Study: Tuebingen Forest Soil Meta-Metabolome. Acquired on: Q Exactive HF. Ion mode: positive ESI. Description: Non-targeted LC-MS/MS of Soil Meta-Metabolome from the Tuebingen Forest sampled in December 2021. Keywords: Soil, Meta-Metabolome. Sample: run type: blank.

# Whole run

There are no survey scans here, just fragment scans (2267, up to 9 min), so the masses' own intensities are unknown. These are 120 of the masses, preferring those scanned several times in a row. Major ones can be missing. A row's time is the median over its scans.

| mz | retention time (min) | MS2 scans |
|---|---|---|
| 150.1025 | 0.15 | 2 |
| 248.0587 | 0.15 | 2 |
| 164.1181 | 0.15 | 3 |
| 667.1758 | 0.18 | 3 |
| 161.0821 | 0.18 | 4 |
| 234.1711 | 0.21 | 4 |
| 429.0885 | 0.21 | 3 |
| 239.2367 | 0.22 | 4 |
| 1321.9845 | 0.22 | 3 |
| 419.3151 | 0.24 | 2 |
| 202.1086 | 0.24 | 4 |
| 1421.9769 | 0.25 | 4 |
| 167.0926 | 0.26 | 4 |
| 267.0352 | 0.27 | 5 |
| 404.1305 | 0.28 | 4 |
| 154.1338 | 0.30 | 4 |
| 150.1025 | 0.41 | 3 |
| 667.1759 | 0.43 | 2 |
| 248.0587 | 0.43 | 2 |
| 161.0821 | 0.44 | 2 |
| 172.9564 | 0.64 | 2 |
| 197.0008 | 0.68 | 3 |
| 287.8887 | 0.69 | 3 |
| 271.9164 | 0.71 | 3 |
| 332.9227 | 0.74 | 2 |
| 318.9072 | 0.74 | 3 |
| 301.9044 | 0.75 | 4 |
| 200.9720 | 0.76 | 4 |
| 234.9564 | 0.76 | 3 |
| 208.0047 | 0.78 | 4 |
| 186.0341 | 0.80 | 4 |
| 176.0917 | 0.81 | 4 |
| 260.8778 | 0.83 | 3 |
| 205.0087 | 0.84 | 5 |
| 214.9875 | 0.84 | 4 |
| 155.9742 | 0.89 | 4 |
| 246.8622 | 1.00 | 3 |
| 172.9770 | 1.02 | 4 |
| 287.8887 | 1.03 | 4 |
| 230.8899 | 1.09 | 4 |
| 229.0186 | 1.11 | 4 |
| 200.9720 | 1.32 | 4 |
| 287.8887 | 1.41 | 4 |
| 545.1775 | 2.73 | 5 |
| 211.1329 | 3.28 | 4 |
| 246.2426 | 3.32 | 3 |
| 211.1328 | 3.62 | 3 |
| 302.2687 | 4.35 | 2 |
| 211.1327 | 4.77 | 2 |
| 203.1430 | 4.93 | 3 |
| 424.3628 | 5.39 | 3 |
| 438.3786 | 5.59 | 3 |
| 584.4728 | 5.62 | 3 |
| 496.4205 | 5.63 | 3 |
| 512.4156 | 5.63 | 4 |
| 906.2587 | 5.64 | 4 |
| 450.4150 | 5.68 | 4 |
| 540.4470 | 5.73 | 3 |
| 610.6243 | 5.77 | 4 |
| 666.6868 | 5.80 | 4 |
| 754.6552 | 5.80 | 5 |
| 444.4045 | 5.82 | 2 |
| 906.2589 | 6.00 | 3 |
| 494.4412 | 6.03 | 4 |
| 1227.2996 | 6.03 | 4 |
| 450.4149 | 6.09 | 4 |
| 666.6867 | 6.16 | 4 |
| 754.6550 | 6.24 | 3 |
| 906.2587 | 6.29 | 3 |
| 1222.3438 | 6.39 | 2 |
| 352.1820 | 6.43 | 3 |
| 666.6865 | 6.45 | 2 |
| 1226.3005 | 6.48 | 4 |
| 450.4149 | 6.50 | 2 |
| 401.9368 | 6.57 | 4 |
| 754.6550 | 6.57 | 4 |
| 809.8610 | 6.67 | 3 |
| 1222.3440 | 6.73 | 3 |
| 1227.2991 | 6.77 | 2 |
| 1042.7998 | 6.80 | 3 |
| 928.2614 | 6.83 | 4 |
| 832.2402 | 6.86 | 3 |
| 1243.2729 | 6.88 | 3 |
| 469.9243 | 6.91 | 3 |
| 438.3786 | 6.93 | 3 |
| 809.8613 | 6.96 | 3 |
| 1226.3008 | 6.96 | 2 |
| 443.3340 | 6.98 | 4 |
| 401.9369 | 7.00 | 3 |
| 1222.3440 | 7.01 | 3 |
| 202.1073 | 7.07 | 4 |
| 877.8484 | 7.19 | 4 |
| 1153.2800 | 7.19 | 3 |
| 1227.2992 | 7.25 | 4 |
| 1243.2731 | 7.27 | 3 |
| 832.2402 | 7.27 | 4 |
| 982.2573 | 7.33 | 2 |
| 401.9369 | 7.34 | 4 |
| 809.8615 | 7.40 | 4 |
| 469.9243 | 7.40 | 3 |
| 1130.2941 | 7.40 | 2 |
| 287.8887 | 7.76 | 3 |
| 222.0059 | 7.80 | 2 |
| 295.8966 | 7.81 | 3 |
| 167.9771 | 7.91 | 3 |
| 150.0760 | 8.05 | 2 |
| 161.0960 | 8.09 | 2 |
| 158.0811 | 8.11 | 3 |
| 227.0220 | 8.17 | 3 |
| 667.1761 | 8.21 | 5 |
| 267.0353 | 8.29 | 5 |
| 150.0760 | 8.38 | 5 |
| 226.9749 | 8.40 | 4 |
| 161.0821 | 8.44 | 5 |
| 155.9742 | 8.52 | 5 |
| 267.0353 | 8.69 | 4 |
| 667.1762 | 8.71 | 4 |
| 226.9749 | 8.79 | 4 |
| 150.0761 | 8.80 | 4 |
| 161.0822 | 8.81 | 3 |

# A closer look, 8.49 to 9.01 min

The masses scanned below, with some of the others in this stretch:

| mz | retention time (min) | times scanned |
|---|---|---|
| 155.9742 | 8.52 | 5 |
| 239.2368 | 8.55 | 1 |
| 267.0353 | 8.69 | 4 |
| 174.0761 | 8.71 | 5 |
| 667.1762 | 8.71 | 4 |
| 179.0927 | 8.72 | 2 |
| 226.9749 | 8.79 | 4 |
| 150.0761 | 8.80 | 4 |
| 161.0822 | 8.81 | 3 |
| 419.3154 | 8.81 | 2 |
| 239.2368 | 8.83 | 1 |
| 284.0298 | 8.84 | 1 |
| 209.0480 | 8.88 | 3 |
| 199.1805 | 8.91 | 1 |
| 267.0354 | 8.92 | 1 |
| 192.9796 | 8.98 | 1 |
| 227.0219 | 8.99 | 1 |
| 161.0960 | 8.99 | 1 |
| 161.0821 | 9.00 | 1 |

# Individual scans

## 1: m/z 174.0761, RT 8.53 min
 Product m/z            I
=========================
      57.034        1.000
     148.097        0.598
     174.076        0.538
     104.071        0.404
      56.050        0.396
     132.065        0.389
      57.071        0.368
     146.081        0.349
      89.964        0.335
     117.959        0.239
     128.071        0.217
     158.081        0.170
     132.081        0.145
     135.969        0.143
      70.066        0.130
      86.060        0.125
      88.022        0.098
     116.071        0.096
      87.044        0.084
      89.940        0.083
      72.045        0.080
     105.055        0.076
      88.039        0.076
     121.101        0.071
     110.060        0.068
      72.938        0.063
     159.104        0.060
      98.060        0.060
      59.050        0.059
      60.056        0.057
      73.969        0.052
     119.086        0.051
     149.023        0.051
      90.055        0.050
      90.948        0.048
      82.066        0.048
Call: Ion formula C7H12NO4+; adduct and structure open. (p = 0.98).
Peaks:
56.050 = C3H6N+
57.034 = C3H5O+
57.071 = C4H9+
59.050 = C3H7O+
70.066 = C4H8N+
72.045 = C3H6NO+
82.066 = C5H8N+
86.060 = C4H8NO+
87.044 = C4H7O2+
88.039 = C3H6NO2+
90.055 = C3H8NO2+
98.060 = C5H8NO+
104.071 = C4H10NO2+
105.055 = C4H9O3+
110.060 = C6H8NO+
116.071 = C5H10NO2+
128.071 = C6H10NO2+
132.065 = C5H10NO3+
146.081 = C6H12NO3+
174.076 = C7H12NO4+ (precursor)
Possible structures for C7H11NO4 [M+H]+ (probability):
2-(2-oxobutanoylamino)propanoic acid, CCC(=O)C(=O)NC(C)C(=O)O 19%
not listed 81%

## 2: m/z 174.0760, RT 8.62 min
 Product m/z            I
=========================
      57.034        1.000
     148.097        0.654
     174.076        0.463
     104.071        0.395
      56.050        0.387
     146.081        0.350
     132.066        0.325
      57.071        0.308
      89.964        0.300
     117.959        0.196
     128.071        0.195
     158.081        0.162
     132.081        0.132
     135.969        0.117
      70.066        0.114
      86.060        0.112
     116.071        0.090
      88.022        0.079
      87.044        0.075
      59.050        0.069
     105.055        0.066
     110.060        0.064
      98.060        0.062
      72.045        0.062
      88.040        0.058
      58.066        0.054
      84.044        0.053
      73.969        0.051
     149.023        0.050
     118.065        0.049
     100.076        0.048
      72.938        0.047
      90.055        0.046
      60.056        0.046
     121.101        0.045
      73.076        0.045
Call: Ion formula C7H12NO4+; adduct and structure open. (p = 0.98).
Peaks:
56.050 = C3H6N+
57.034 = C3H5O+
57.071 = C4H9+
58.066 = C3H8N+
59.050 = C3H7O+
70.066 = C4H8N+
72.045 = C3H6NO+
84.044 = C4H6NO+
86.060 = C4H8NO+
87.044 = C4H7O2+
88.040 = C3H6NO2+
90.055 = C3H8NO2+
98.060 = C5H8NO+
100.076 = C5H10NO+
104.071 = C4H10NO2+
105.055 = C4H9O3+
110.060 = C6H8NO+
116.071 = C5H10NO2+
128.071 = C6H10NO2+
132.066 = C5H10NO3+
146.081 = C6H12NO3+
174.076 = C7H12NO4+ (precursor)
Possible structures for C7H11NO4 [M+H]+ (probability):
2-(2-oxobutanoylamino)propanoic acid, CCC(=O)C(=O)NC(C)C(=O)O 19%
not listed 81%

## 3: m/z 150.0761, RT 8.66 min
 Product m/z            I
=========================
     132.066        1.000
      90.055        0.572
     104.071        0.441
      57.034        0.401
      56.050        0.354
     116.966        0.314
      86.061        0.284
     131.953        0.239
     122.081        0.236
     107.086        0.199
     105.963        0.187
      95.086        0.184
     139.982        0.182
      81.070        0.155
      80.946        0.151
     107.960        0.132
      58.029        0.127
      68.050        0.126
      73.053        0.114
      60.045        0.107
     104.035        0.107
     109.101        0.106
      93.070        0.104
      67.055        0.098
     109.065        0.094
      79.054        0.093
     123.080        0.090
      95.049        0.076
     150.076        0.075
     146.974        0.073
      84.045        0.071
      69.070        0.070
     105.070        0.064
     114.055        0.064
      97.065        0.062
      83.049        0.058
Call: Ion formula C5H12NO4+; adduct and structure open. (p = 0.99).
Peaks:
56.050 = C3H6N+
57.034 = C3H5O+
58.029 = C2H4NO+
60.045 = C2H6NO+
68.050 = C4H6N+
84.045 = C4H6NO+
86.061 = C4H8NO+
90.055 = C3H8NO2+
104.035 = C3H6NO3+
104.071 = C4H10NO2+
114.055 = C5H8NO2+
122.081 = C4H12NO3+
132.066 = C5H10NO3+
150.076 = C5H12NO4+ (precursor)

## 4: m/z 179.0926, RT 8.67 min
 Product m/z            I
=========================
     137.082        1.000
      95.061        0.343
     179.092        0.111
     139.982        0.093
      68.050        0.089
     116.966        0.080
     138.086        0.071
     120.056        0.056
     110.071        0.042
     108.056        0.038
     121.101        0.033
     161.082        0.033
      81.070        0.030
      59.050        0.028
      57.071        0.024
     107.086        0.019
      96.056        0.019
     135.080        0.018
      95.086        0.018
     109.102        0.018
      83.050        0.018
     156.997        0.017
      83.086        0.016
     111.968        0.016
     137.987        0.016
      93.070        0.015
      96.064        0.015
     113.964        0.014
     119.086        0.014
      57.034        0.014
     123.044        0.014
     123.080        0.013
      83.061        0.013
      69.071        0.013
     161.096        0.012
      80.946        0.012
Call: Ion formula C8H11N4O+; adduct and structure open. (p = 1.00).
Peaks:
68.050 = C4H6N+
95.061 = C5H7N2+
110.071 = C5H8N3+
120.056 = C6H6N3+
137.082 = C6H9N4+
179.092 = C8H11N4O+ (precursor)

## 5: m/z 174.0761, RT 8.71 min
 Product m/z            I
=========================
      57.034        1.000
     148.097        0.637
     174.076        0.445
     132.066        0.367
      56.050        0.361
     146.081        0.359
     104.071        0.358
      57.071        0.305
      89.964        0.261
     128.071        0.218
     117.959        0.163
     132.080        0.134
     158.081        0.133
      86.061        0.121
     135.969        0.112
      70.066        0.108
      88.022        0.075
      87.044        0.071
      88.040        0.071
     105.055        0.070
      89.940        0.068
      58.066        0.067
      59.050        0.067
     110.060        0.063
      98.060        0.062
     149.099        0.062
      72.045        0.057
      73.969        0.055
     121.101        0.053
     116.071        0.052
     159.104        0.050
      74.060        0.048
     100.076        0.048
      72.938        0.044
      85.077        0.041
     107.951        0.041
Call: Ion formula C7H12NO4+; adduct and structure open. (p = 0.98).
Peaks:
56.050 = C3H6N+
57.034 = C3H5O+
57.071 = C4H9+
58.066 = C3H8N+
59.050 = C3H7O+
70.066 = C4H8N+
72.045 = C3H6NO+
74.060 = C3H8NO+
86.061 = C4H8NO+
87.044 = C4H7O2+
88.040 = C3H6NO2+
98.060 = C5H8NO+
100.076 = C5H10NO+
104.071 = C4H10NO2+
105.055 = C4H9O3+
110.060 = C6H8NO+
116.071 = C5H10NO2+
128.071 = C6H10NO2+
132.066 = C5H10NO3+
146.081 = C6H12NO3+
174.076 = C7H12NO4+ (precursor)
Possible structures for C7H11NO4 [M+H]+ (probability):
2-(2-oxobutanoylamino)propanoic acid, CCC(=O)C(=O)NC(C)C(=O)O 19%
not listed 81%

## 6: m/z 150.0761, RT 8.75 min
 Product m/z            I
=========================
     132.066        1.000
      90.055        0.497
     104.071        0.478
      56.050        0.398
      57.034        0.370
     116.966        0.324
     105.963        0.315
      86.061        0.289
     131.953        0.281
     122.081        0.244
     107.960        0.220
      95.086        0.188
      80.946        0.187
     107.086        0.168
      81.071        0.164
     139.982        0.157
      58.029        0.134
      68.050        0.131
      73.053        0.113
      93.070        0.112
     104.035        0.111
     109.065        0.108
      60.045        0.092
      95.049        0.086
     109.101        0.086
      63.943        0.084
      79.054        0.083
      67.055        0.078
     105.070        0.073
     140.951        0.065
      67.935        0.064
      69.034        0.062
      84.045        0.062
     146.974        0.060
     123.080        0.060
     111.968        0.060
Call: Ion formula C5H12NO4+; adduct and structure open. (p = 0.99).
Peaks:
56.050 = C3H6N+
57.034 = C3H5O+
58.029 = C2H4NO+
60.045 = C2H6NO+
68.050 = C4H6N+
69.034 = C4H5O+
84.045 = C4H6NO+
86.061 = C4H8NO+
90.055 = C3H8NO2+
104.035 = C3H6NO3+
104.071 = C4H10NO2+
122.081 = C4H12NO3+
132.066 = C5H10NO3+

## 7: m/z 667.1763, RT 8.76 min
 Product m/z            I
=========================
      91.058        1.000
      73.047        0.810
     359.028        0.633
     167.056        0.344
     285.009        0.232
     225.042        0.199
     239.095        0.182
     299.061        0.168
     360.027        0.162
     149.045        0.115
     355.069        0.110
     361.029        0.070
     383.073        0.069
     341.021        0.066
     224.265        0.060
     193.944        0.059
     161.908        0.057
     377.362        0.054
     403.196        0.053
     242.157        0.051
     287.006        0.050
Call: Reads as siloxane background ion. (p = 0.95)

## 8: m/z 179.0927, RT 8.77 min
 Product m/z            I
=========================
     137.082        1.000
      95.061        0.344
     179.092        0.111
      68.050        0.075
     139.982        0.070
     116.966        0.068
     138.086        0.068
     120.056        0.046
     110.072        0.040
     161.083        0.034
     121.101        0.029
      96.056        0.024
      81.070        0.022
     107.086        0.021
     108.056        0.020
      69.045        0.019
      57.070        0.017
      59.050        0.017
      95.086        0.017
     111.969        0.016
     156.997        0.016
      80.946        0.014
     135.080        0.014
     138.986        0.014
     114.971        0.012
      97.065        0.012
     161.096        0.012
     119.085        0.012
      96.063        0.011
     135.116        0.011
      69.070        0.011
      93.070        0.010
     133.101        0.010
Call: Ion formula C8H11N4O+; adduct and structure open. (p = 1.00).
Peaks:
68.050 = C4H6N+
95.061 = C5H7N2+
120.056 = C6H6N3+
137.082 = C6H9N4+
179.092 = C8H11N4O+ (precursor)

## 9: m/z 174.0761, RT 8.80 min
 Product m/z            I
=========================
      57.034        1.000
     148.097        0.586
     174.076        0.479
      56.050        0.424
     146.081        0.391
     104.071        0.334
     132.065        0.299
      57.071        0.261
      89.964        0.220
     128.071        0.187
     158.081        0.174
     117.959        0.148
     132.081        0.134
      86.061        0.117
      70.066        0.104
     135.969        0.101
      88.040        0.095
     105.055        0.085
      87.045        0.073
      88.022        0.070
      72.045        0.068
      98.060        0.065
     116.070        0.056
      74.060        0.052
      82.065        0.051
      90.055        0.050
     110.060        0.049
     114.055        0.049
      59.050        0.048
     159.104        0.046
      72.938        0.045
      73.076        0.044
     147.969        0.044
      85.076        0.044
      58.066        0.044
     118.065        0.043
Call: Ion formula C7H12NO4+; adduct and structure open. (p = 0.98).
Peaks:
56.050 = C3H6N+
57.034 = C3H5O+
57.071 = C4H9+
58.066 = C3H8N+
59.050 = C3H7O+
70.066 = C4H8N+
72.045 = C3H6NO+
74.060 = C3H8NO+
82.065 = C5H8N+
86.061 = C4H8NO+
87.045 = C4H7O2+
88.040 = C3H6NO2+
90.055 = C3H8NO2+
98.060 = C5H8NO+
104.071 = C4H10NO2+
105.055 = C4H9O3+
110.060 = C6H8NO+
114.055 = C5H8NO2+
116.070 = C5H10NO2+
128.071 = C6H10NO2+
132.065 = C5H10NO3+
146.081 = C6H12NO3+
174.076 = C7H12NO4+ (precursor)
Possible structures for C7H11NO4 [M+H]+ (probability):
2-(2-oxobutanoylamino)propanoic acid, CCC(=O)C(=O)NC(C)C(=O)O 19%
not listed 81%

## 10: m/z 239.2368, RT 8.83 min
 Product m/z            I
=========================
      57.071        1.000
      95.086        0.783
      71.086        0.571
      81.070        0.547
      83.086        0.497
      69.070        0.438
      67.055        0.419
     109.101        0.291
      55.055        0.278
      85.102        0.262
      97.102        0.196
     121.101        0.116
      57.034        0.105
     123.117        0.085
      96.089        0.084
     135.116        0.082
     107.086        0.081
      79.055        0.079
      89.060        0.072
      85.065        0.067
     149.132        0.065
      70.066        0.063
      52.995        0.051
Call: Ion formula C16H31O+; adduct and structure open. (p = 1.00). Likely class: Fatty Acyls.
Peaks:
55.055 = C4H7+
57.034 = C3H5O+
57.071 = C4H9+
67.055 = C5H7+
69.070 = C5H9+
71.086 = C5H11+
79.055 = C6H7+
81.070 = C6H9+
83.086 = C6H11+
85.065 = C5H9O+
85.102 = C6H13+
95.086 = C7H11+
97.102 = C7H13+
107.086 = C8H11+
109.101 = C8H13+
121.101 = C9H13+
123.117 = C9H15+

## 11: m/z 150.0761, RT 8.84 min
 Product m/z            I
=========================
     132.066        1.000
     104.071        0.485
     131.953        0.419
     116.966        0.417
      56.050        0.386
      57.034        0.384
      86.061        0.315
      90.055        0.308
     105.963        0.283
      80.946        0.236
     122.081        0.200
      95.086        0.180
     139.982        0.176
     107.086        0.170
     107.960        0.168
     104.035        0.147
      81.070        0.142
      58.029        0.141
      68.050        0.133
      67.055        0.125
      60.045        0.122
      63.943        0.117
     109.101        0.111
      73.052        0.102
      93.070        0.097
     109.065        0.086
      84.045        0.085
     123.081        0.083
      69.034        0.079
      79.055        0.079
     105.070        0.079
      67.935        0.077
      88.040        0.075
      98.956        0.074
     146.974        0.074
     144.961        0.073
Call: Likely formula C5H11NO4 ([M+H]+, ion C5H12NO4+). (p = 0.97).
Peaks:
56.050 = C3H6N+
57.034 = C3H5O+
58.029 = C2H4NO+
60.045 = C2H6NO+
68.050 = C4H6N+
69.034 = C4H5O+
84.045 = C4H6NO+
86.061 = C4H8NO+
88.040 = C3H6NO2+
90.055 = C3H8NO2+
104.035 = C3H6NO3+
104.071 = C4H10NO2+
122.081 = C4H12NO3+
132.066 = C5H10NO3+

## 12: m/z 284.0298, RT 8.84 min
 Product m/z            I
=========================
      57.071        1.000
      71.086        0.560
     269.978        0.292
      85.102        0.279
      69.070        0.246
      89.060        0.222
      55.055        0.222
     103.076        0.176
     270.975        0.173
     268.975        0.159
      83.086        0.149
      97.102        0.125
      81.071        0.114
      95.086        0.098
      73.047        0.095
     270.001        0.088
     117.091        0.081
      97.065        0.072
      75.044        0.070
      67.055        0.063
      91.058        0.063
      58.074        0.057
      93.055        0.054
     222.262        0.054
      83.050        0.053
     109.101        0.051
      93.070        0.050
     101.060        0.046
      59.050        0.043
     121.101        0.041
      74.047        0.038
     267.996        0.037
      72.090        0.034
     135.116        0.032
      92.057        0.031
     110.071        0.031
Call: Small ions: 93.055 C3H9O3+, 83.086 C6H11+, 83.050 C5H7O+, 81.071 C6H9+, 75.044 C3H7O2+, 69.070 C5H9+, 67.055 C5H7+.

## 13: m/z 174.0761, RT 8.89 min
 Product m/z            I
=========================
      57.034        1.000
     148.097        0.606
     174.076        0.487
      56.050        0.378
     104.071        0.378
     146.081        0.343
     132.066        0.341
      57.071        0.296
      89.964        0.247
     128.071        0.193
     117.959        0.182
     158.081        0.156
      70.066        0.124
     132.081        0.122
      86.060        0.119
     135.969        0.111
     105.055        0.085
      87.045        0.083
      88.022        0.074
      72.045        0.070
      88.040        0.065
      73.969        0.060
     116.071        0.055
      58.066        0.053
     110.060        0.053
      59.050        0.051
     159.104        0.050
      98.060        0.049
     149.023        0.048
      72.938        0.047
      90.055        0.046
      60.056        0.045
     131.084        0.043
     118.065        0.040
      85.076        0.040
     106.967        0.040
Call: Ion formula C7H12NO4+; adduct and structure open. (p = 0.98).
Peaks:
56.050 = C3H6N+
57.034 = C3H5O+
57.071 = C4H9+
58.066 = C3H8N+
59.050 = C3H7O+
70.066 = C4H8N+
72.045 = C3H6NO+
86.060 = C4H8NO+
87.045 = C4H7O2+
88.040 = C3H6NO2+
90.055 = C3H8NO2+
98.060 = C5H8NO+
104.071 = C4H10NO2+
105.055 = C4H9O3+
110.060 = C6H8NO+
116.071 = C5H10NO2+
128.071 = C6H10NO2+
132.066 = C5H10NO3+
146.081 = C6H12NO3+
174.076 = C7H12NO4+ (precursor)
Possible structures for C7H11NO4 [M+H]+ (probability):
2-(2-oxobutanoylamino)propanoic acid, CCC(=O)C(=O)NC(C)C(=O)O 19%
not listed 81%

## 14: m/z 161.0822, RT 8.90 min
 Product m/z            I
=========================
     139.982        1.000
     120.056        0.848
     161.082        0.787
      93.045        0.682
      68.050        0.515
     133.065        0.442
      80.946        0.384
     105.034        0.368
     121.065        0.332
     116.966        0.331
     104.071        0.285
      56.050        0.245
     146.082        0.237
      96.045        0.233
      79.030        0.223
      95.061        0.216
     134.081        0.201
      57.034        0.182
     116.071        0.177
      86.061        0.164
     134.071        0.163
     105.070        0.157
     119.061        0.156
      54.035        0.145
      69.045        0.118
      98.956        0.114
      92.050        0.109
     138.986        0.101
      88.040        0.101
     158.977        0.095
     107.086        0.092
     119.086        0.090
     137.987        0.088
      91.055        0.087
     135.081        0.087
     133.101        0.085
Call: Ion formula C8H9N4+; adduct and structure open.

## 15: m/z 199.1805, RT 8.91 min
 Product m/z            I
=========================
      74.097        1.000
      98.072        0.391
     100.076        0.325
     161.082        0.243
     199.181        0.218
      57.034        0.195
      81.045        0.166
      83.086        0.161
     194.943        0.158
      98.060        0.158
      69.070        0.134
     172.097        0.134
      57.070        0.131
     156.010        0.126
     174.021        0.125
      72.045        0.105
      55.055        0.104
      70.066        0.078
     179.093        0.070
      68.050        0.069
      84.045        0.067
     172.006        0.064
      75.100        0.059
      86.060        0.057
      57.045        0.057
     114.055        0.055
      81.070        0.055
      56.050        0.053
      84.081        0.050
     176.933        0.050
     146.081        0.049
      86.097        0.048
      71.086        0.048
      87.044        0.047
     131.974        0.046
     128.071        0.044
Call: Likely formula C11H22N2O ([M+H]+, ion C11H23N2O+). (p = 0.91). Likely class: Organic carbonic acids and derivatives. A better scan would help confirm this.
Peaks:
55.055 = C4H7+
56.050 = C3H6N+
57.034 = C3H5O+
57.045 = C2H5N2+
57.070 = C4H9+
68.050 = C4H6N+
69.070 = C5H9+
70.066 = C4H8N+
71.086 = C5H11+
72.045 = C3H6NO+
74.097 = C4H12N+
81.045 = C4H5N2+
81.070 = C6H9+
83.086 = C6H11+
84.045 = C4H6NO+
84.081 = C5H10N+
86.060 = C4H8NO+
86.097 = C5H12N+
98.060 = C5H8NO+
100.076 = C5H10NO+
199.181 = C11H23N2O+ (precursor)
Possible structures for C11H22N2O [M+H]+ (probability):
3-cyclohexyl-1,1-diethylurea, CCN(CC)C(=O)NC1CCCCC1 33%
not listed 67%

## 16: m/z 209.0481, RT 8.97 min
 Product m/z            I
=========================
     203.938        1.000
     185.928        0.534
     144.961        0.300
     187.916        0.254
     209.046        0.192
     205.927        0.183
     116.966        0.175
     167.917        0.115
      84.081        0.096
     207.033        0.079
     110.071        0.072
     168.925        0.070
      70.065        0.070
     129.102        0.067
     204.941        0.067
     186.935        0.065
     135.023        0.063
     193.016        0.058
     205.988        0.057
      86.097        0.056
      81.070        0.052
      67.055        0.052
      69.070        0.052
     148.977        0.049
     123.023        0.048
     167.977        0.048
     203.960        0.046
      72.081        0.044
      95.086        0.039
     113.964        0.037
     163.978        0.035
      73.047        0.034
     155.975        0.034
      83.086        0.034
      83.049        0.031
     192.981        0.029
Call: Small ions: 110.071 C5H8N3+, 81.070 C6H9+, 70.065 C4H8N+, 69.070 C5H9+.

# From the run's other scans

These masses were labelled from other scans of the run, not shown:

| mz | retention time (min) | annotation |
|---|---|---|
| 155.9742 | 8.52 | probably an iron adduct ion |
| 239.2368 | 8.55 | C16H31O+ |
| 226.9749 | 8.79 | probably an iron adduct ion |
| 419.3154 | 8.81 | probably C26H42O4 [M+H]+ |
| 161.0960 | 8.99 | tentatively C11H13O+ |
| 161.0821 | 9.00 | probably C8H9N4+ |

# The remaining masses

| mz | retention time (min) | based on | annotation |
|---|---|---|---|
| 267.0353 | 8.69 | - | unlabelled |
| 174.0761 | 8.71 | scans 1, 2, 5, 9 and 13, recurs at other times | C7H12NO4+ (perhaps background, or a peak's tail) |
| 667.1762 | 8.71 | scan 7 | probably a siloxane background ion |
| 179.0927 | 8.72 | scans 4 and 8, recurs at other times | C8H11N4O+ (perhaps background, or a peak's tail) |
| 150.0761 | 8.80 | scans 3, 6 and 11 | probably C5H11NO4 [M+H]+ |
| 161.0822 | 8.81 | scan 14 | probably C8H9N4+ |
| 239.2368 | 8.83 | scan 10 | C16H31O+ |
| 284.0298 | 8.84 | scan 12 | unlabelled |
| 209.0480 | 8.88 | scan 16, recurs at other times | unlabelled (perhaps background, or a peak's tail) |
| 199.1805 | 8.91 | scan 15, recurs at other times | probably C11H22N2O [M+H]+ (perhaps background, or a peak's tail) |
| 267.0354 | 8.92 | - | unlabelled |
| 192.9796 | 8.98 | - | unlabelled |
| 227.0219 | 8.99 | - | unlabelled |